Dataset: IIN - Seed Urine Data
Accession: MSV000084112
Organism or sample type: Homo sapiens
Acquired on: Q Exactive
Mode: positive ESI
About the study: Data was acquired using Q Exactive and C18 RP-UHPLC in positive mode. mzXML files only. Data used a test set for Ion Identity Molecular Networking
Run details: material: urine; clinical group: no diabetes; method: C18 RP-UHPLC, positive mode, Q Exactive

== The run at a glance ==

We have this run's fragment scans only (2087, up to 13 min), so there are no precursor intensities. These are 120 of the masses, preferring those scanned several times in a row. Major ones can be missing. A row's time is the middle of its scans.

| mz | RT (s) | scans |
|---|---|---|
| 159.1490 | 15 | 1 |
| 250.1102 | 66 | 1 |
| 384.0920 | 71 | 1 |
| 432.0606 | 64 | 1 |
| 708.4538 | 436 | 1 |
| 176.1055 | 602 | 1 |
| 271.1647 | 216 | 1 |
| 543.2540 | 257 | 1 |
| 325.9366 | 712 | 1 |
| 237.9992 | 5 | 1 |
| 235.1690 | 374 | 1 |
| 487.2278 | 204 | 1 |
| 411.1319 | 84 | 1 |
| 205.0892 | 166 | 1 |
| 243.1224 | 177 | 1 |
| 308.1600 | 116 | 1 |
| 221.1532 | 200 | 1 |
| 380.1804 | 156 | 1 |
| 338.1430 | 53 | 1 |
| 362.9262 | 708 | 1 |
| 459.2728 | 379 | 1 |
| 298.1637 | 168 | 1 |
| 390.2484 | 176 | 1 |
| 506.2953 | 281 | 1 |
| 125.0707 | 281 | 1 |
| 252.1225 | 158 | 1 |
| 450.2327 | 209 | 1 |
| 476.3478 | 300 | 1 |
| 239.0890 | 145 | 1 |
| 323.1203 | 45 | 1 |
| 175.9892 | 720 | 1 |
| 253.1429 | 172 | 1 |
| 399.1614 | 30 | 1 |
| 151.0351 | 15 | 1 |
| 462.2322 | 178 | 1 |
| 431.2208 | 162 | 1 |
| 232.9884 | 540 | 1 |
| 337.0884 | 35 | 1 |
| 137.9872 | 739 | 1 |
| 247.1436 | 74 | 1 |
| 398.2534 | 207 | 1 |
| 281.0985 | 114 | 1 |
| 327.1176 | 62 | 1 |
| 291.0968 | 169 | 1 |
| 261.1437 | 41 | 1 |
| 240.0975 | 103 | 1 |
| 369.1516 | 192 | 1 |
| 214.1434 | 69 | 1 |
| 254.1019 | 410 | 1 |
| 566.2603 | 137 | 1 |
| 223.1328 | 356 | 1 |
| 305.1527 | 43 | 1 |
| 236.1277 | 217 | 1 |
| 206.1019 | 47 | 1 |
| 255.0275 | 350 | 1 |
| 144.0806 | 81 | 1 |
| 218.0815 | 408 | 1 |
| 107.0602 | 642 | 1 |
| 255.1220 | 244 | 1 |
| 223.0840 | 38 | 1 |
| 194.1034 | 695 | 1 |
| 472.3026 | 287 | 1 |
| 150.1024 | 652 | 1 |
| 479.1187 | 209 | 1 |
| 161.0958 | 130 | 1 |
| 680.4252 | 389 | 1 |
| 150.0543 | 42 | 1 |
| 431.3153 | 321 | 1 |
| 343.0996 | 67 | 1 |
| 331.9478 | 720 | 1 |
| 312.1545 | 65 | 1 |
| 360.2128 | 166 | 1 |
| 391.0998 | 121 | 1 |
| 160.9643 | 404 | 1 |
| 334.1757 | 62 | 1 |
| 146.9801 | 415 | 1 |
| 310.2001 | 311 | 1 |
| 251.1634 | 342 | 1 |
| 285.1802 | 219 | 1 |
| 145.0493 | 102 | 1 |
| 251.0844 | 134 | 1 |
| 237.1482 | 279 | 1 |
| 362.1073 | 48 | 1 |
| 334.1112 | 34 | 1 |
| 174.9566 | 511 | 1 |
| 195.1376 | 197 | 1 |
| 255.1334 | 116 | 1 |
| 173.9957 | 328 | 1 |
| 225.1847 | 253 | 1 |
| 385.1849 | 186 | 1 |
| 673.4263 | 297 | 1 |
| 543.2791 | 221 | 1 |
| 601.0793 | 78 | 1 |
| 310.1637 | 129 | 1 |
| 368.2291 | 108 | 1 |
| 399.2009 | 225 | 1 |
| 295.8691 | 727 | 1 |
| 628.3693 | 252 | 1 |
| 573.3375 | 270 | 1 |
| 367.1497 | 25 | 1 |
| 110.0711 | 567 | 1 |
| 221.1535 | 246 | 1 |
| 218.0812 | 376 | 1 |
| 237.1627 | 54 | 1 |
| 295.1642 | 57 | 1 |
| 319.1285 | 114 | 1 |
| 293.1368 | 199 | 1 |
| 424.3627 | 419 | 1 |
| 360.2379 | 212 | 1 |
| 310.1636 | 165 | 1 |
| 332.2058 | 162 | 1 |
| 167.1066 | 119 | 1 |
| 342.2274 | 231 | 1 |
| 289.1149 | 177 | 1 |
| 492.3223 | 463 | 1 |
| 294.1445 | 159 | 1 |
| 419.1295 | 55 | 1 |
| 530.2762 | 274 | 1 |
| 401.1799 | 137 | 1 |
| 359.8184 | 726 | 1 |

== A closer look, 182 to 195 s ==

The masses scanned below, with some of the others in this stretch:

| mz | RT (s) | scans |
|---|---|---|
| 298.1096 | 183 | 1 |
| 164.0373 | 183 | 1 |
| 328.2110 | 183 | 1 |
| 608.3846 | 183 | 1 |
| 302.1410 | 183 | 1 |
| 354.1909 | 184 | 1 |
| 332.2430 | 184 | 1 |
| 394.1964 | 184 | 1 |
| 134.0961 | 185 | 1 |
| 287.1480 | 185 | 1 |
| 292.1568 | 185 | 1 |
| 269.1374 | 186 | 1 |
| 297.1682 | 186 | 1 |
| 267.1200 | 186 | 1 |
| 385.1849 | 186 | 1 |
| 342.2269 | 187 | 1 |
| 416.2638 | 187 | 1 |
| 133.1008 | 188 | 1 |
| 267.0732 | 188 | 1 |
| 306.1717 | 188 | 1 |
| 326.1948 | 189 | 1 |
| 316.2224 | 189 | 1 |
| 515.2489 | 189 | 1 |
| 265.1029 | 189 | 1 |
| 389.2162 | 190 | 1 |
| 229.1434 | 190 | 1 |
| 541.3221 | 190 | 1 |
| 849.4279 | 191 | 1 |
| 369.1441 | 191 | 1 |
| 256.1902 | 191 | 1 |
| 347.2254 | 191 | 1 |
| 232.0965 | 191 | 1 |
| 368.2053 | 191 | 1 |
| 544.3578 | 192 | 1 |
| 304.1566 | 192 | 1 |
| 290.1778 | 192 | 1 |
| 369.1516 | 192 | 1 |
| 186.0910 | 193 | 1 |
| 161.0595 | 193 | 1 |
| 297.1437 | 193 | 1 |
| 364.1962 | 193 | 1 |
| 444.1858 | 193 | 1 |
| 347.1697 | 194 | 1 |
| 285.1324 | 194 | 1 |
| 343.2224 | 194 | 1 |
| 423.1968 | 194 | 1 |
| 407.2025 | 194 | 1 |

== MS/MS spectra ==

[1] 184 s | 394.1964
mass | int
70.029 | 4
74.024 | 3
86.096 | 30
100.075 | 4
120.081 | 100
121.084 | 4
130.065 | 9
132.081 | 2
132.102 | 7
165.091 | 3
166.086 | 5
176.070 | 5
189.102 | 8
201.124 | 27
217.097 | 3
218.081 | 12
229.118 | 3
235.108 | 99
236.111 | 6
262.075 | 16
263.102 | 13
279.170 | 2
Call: Tentatively Leu-Phe-Asp, CC(C)CC(N)C(=O)NC(Cc1ccccc1)C(=O)NC(CC(=O)O)C(=O)O or a related isomer (C19H27N3O6, [M+H]+). Estimated probability 0.52.
Peaks:
- 86.096: C5H12N+
- 120.081: C8H10N+
- 130.065: C9H8N+
- 132.102: C6H14NO2+
- 166.086: C9H12NO2+
- 176.070: C10H10NO2+
- 189.102: C11H13N2O+
- 201.124: C9H17N2O3+
- 218.081: C12H12NO3+
- 235.108: C12H15N2O3+
- 263.102: C13H15N2O4+

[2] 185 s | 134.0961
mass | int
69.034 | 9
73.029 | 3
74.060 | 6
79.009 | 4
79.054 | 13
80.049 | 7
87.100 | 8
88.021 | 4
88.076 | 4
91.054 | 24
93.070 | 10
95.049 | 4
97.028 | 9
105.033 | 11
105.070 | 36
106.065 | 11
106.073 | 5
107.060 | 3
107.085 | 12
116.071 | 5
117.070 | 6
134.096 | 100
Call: C9H12N+; most likely C9H11N as [M+H]+. No structure assigned. Estimated probability 0.74.
Possible structures for C9H11N [M+H]+ (probability):
- Tetrahydroisoquinoline, c1ccc2c(c1)CCNC2, p=15%
- nona-3,5,7-trienenitrile, CC=CC=CC=CCC#N, p=7%
- none of these, p=78%
Peaks:
- 79.054: C6H7+
- 80.049: C5H6N+
- 91.054: C7H7+
- 93.070: C7H9+
- 105.070: C8H9+
- 106.065: C7H8N+
- 107.085: C8H11+
- 117.070: C9H9+
- 134.096: C9H12N+ precursor

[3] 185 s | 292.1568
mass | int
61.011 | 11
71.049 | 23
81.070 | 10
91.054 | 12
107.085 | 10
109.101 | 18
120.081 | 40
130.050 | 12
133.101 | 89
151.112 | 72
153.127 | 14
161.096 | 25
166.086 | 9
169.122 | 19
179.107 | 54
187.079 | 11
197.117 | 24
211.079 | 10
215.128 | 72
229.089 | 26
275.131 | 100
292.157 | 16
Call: Ion formula probably C13H26NO4S+. Estimated probability 0.81.
Peaks:
- 61.011: C2H5S+
- 71.049: C4H7O+
- 81.070: C6H9+
- 91.054: C7H7+
- 107.085: C8H11+
- 109.101: C8H13+
- 133.101: C10H13+
- 151.112: C10H15O+
- 153.127: C10H17O+
- 161.096: C11H13O+
- 169.122: C10H17O2+
- 179.107: C11H15O2+
- 187.079: C9H15O2S+
- 197.117: C11H17O3+
- 211.079: C11H15O2S+
- 215.128: C11H19O4+
- 229.089: C11H17O3S+
- 275.131: C13H23O4S+
- 292.157: C13H26NO4S+ precursor

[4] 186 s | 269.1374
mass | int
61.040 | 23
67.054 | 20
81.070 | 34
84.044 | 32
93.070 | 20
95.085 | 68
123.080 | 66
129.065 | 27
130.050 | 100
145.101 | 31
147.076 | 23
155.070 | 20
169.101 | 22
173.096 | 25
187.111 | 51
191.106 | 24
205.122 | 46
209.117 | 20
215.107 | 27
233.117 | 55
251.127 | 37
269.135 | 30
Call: Ion formula probably C14H21O5+. This scan alone may not settle the call. Estimated probability 0.79.
Peaks:
- 67.054: C5H7+
- 81.070: C6H9+
- 93.070: C7H9+
- 95.085: C7H11+
- 123.080: C8H11O+
- 145.101: C11H13+
- 155.070: C8H11O3+
- 169.101: C13H13+
- 173.096: C12H13O+
- 187.111: C13H15O+
- 191.106: C12H15O2+
- 205.122: C13H17O2+
- 209.117: C12H17O3+
- 215.107: C14H15O2+
- 233.117: C14H17O3+
- 251.127: C14H19O4+
- 269.135: C14H21O5+ precursor

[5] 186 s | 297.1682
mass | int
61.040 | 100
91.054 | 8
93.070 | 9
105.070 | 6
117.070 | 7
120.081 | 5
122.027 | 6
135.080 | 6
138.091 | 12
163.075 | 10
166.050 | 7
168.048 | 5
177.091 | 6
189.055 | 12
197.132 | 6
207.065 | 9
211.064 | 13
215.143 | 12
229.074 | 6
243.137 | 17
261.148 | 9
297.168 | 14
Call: Ion formula probably C16H25O5+. This ion alone may not settle the call. Much of the strong signal is not assigned to this ion.

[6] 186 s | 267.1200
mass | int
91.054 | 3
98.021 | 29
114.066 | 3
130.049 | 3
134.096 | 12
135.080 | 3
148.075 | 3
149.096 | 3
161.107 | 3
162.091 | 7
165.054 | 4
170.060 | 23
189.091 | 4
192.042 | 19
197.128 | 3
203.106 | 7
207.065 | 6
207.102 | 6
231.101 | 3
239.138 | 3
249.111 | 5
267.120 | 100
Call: Composition C12H20NaO5+; not identified further. This ion alone may not settle the call.

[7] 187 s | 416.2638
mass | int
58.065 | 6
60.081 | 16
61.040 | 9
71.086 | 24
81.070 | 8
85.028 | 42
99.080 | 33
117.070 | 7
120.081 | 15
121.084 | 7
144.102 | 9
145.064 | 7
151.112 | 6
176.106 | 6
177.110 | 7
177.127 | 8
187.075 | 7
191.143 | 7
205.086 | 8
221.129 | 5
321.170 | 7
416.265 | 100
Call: A weak lead: CAR 14:2;O3, C21H37NO7, [M+H]+. Estimated probability 0.56.
Peaks:
- 58.065: C3H8N+
- 60.081: C3H10N+
- 71.086: C5H11+
- 81.070: C6H9+
- 85.028: C4H5O2+
- 99.080: C6H11O+
- 117.070: C9H9+
- 120.081: C8H10N+
- 144.102: C7H14NO2+
- 145.064: C10H9O+
- 151.112: C10H15O+
- 176.106: C11H14NO+
- 177.127: C12H17O+
- 187.075: C12H11O2+
- 191.143: C13H19O+
- 205.086: C12H13O3+
- 321.170: C18H25O5+
- 416.265: C21H38NO7+ precursor

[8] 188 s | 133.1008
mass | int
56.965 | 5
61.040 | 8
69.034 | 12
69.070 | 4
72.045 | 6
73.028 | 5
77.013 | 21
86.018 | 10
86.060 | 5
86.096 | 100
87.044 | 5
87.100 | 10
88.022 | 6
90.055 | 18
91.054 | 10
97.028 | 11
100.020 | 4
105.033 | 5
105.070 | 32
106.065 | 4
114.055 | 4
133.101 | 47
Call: Neutral losses: C2H4 to 105.070. By mass alone: 105.070 C8H9+, 91.054 C7H7+.

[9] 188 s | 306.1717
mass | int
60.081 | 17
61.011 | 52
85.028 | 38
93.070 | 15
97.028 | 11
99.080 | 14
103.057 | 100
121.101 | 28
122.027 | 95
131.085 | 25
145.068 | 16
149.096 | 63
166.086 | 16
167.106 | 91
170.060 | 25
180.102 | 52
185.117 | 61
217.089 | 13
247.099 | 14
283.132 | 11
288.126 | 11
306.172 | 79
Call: Neutral losses: C3H9N to 247.099. By mass alone: 149.096 C10H13O+, 131.085 C10H11+, 121.101 C9H13+, 99.080 C6H11O+, 97.028 C5H5O2+, 93.070 C7H9+, 85.028 C4H5O2+, 60.081 C3H10N+. Possible markers: 85.028 (the acylcarnitine marker). Ranked ion formulas (unconfirmed): C14H28NO4S+ 0.21.

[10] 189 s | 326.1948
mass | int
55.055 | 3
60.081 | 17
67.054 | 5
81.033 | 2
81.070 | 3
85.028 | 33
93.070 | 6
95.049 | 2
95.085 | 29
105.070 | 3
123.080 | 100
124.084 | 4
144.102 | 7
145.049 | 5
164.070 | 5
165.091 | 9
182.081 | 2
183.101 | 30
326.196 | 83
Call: A weak lead: CAR 10:3;O, C17H27NO5, [M+H]+. Estimated probability 0.58.
Peaks:
- 60.081: C3H10N+
- 67.054: C5H7+
- 85.028: C4H5O2+
- 93.070: C7H9+
- 95.085: C7H11+
- 123.080: C8H11O+
- 144.102: C7H14NO2+
- 145.049: C6H9O4+
- 164.070: C9H10NO2+
- 165.091: C10H13O2+
- 183.101: C10H15O3+
- 326.196: C17H28NO5+ precursor

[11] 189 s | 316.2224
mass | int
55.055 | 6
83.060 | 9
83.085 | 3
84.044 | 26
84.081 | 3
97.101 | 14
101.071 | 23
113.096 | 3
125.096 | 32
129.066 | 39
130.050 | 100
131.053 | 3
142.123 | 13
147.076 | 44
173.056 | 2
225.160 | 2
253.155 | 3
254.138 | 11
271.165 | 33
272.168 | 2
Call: C15H30N3O4+; most likely C15H26N2O4 as [M+NH4]+. No structure assigned. Estimated probability 0.77. Likely class: Carboxylic acids and derivatives.
Peaks:
- 55.055: C4H7+
- 83.060: C4H7N2+
- 84.044: C4H6NO+
- 97.101: C7H13+
- 101.071: C4H9N2O+
- 125.096: C8H13O+
- 129.066: C5H9N2O2+
- 130.050: C5H8NO3+
- 142.123: C8H16NO+
- 147.076: C5H11N2O3+
- 271.165: C13H23N2O4+

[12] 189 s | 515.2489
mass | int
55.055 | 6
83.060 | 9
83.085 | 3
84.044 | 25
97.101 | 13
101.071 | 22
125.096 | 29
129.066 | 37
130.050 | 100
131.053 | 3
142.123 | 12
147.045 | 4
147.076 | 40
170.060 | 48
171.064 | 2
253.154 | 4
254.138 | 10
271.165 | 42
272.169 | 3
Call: Ion formula probably C26H35N4O7+. Estimated probability 0.81. Likely class: Carboxylic acids and derivatives.
Peaks:
- 55.055: C4H7+
- 83.060: C4H7N2+
- 84.044: C4H6NO+
- 97.101: C7H13+
- 101.071: C4H9N2O+
- 125.096: C8H13O+
- 129.066: C5H9N2O2+
- 130.050: C5H8NO3+
- 142.123: C8H16NO+
- 147.076: C5H11N2O3+
- 170.060: C11H8NO+
- 254.138: C13H20NO4+
- 271.165: C13H23N2O4+

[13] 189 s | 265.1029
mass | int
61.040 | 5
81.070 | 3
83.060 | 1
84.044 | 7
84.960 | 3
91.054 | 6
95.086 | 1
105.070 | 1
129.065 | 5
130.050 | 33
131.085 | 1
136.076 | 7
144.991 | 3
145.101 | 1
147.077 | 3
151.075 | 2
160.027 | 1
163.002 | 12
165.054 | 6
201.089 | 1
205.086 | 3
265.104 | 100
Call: Ion formula probably C12H18NaO5+. This scan alone may not settle the call.

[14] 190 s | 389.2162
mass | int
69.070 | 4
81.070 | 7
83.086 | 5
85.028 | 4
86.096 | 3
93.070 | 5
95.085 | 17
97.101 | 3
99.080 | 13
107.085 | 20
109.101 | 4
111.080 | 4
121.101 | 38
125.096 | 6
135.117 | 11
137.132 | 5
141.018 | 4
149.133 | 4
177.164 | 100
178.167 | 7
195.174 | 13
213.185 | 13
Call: C19H33O8+; most likely C19H32O8 as [M+H]+. No structure assigned. Estimated probability 0.86.
Peaks:
- 81.070: C6H9+
- 83.086: C6H11+
- 93.070: C7H9+
- 95.085: C7H11+
- 99.080: C6H11O+
- 107.085: C8H11+
- 109.101: C8H13+
- 111.080: C7H11O+
- 121.101: C9H13+
- 125.096: C8H13O+
- 135.117: C10H15+
- 137.132: C10H17+
- 177.164: C13H21+
- 195.174: C13H23O+
- 213.185: C13H25O2+

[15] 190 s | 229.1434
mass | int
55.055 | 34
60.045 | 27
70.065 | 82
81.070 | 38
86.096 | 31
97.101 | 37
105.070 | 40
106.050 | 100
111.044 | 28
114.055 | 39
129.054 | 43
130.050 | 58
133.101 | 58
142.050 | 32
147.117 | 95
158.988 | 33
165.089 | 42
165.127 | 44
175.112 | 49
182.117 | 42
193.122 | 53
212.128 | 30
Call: Neutral losses: 2 H2O to 193.122, 3 H2O to 175.112, CH2O2 + H2O to 165.127, C5H8O4 to 97.101. By mass alone: 165.127 C11H17O+, 129.054 C6H9O3+, 111.044 C6H7O2+, 97.101 C7H13+, 86.096 C5H12N+, 81.070 C6H9+, 70.065 C4H8N+, 55.055 C4H7+. Possible markers: 86.096 (leucine or isoleucine immonium), 70.065 (proline immonium).

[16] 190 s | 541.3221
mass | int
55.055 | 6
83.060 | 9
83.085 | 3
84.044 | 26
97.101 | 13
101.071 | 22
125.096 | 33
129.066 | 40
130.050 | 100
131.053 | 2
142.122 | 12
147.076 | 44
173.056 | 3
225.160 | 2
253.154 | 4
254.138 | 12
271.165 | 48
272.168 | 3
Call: Ion formula probably C26H45N4O8+. Estimated probability 0.85. Likely class: Carboxylic acids and derivatives.
Peaks:
- 55.055: C4H7+
- 83.060: C4H7N2+
- 84.044: C4H6NO+
- 97.101: C7H13+
- 101.071: C4H9N2O+
- 125.096: C8H13O+
- 129.066: C5H9N2O2+
- 130.050: C5H8NO3+
- 142.122: C8H16NO+
- 147.076: C5H11N2O3+
- 253.154: C13H21N2O3+
- 254.138: C13H20NO4+
- 271.165: C13H23N2O4+

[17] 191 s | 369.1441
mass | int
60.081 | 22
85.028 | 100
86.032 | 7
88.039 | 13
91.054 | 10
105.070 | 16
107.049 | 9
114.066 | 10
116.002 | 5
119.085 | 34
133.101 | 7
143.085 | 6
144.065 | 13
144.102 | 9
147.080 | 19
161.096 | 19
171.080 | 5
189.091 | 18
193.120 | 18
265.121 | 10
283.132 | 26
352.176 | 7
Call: Ranked ion formulas (unconfirmed): C20H21N2O5+ 0.62. The first would be C20H20N2O5 as [M+H]+. Assuming C20H21N2O5+: fragments: 283.132 C18H19O3+, 265.121 C18H17O2+, 189.091 C12H13O2+, 171.080 C12H11O+, 161.096 C11H13O+, 147.080 C10H11O+, 144.102 C7H14NO2+, 144.065 C6H10NO3+, 143.085 C11H11+, 133.101 C10H13+, 119.085 C9H11+, 107.049 C7H7O+, 105.070 C8H9+, 91.054 C7H7+, 88.039 C3H6NO2+, 85.028 C4H5O2+, 60.081 C3H10N+.

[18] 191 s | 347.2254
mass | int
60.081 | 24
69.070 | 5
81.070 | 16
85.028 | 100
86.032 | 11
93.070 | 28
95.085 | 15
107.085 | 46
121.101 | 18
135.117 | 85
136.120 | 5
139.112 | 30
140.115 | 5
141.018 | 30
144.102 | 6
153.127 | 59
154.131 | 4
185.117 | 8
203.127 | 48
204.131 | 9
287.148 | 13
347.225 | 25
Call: By mass alone: 153.127 C10H17O+, 144.102 C7H14NO2+, 139.112 C9H15O+, 135.117 C10H15+, 121.101 C9H13+, 107.085 C8H11+, 95.085 C7H11+, 93.070 C7H9+, 85.028 C4H5O2+, 81.070 C6H9+, 60.081 C3H10N+. Possible markers: 85.028 (the acylcarnitine marker).

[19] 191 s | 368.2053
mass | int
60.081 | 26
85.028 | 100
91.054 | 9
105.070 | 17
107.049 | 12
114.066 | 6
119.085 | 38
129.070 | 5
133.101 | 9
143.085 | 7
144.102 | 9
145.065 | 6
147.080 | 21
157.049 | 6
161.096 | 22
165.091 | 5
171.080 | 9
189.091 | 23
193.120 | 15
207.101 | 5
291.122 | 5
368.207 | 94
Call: A weak lead: CAR 12:4;O2, C19H29NO6, [M+H]+. Estimated probability 0.51.
Peaks:
- 60.081: C3H10N+
- 85.028: C4H5O2+
- 91.054: C7H7+
- 105.070: C8H9+
- 107.049: C7H7O+
- 119.085: C9H11+
- 129.070: C10H9+
- 133.101: C10H13+
- 143.085: C11H11+
- 144.102: C7H14NO2+
- 145.065: C10H9O+
- 147.080: C10H11O+
- 157.049: C7H9O4+
- 161.096: C11H13O+
- 165.091: C10H13O2+
- 171.080: C12H11O+
- 189.091: C12H13O2+
- 207.101: C12H15O3+
- 291.122: C16H19O5+
- 368.207: C19H30NO6+ precursor

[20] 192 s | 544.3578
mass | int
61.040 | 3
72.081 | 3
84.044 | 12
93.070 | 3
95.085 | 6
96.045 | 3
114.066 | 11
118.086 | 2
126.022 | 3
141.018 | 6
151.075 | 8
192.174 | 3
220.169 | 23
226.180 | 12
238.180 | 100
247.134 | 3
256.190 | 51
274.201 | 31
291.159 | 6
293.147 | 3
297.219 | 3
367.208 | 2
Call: By mass alone: 114.066 C4H8N3O+, 95.085 C7H11+, 84.044 C4H6NO+. Ranked ion formulas (unconfirmed): C27H50N3O8+ 0.39.

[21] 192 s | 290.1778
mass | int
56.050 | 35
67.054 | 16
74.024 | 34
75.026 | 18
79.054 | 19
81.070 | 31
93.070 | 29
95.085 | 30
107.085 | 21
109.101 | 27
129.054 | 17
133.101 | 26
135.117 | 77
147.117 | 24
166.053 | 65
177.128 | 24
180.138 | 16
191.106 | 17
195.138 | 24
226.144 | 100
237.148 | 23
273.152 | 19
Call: Composition C14H28NO3S+; not identified further. This scan alone may not settle the call. Estimated probability 0.96.
Peaks:
- 67.054: C5H7+
- 75.026: C3H7S+
- 79.054: C6H7+
- 81.070: C6H9+
- 93.070: C7H9+
- 95.085: C7H11+
- 107.085: C8H11+
- 109.101: C8H13+
- 129.054: C6H9O3+
- 133.101: C10H13+
- 135.117: C10H15+
- 147.117: C11H15+
- 166.053: C5H12NO3S+
- 177.128: C12H17O+
- 180.138: C11H18NO+
- 195.138: C12H19O2+
- 226.144: C12H20NO3+
- 273.152: C14H25O3S+

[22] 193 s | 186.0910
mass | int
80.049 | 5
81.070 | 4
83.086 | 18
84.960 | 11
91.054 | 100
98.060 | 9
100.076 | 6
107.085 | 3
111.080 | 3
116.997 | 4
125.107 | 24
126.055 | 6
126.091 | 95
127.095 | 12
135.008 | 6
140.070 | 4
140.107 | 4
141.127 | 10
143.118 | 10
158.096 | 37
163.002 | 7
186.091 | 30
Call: C12H12NO+; most likely C12H11NO as [M+H]+. No structure assigned.

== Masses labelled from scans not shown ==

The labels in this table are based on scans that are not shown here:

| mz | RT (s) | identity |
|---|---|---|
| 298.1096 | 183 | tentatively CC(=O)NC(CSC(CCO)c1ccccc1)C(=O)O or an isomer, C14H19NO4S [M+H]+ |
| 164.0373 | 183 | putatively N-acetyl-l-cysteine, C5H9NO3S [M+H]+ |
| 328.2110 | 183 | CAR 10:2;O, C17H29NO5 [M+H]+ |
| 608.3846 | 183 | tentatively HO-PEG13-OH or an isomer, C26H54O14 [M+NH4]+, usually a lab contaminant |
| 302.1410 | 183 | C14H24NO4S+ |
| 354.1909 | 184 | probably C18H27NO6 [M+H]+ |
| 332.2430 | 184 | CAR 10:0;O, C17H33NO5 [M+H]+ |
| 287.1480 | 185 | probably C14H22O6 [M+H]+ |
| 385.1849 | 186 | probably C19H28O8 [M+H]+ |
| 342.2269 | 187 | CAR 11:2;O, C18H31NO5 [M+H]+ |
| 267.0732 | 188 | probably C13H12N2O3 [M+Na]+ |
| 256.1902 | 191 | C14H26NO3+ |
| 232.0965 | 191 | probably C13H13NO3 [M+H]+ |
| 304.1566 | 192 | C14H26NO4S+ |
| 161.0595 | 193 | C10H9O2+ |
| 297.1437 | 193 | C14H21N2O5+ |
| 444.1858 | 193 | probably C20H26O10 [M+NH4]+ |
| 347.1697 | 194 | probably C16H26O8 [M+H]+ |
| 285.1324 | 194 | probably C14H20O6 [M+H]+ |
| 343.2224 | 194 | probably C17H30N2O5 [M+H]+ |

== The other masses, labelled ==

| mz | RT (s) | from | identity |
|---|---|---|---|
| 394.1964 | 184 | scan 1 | tentatively Leu-Phe-Asp or an isomer, C19H27N3O6 [M+H]+ |
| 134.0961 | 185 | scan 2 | probably C9H11N [M+H]+ |
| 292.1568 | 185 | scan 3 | tentatively C13H26NO4S+ |
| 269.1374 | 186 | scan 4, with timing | probably [M+H-H2O]+ of the molecule that gives 287.1480 (C14H22O6) |
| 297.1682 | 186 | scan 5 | tentatively C16H25O5+ (the spectrum may be mixed) |
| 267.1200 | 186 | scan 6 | probably C12H20NaO5+ |
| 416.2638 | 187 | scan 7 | tentatively CAR 14:2;O3, C21H37NO7 [M+H]+ |
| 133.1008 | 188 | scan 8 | unknown |
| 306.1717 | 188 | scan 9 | unknown |
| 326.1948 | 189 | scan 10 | tentatively CAR 10:3;O, C17H27NO5 [M+H]+ |
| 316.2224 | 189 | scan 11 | probably C15H26N2O4 [M+NH4]+ |
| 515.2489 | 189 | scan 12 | tentatively C26H35N4O7+ |
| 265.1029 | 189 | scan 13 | tentatively C12H18NaO5+ |
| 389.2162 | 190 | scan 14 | probably C19H32O8 [M+H]+ |
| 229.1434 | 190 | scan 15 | unknown |
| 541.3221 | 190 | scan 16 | tentatively C26H45N4O8+ |
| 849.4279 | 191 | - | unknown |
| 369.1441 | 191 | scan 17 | unknown |
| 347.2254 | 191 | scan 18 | unknown |
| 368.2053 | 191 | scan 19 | tentatively CAR 12:4;O2, C19H29NO6 [M+H]+ |
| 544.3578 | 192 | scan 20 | unknown |
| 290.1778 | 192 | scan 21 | probably C14H28NO3S+ |
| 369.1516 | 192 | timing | probably [M+Na]+ of the molecule that gives 347.1697 (C16H26O8) |
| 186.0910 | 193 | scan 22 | probably C12H11NO [M+H]+ |
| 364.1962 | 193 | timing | probably [M+NH4]+ of the molecule that gives 347.1697 (C16H26O8) |
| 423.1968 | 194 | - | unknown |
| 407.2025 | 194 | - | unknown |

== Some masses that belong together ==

- At 185 s, 2 masses probably come from one molecule, C14H22O6: 287.1480 [M+H]+ and 269.1374 [M+H-H2O]+.
- At 194 s, 3 masses probably come from one molecule, C16H26O8: 347.1697 [M+H]+, 369.1516 [M+Na]+ and 364.1962 [M+NH4]+.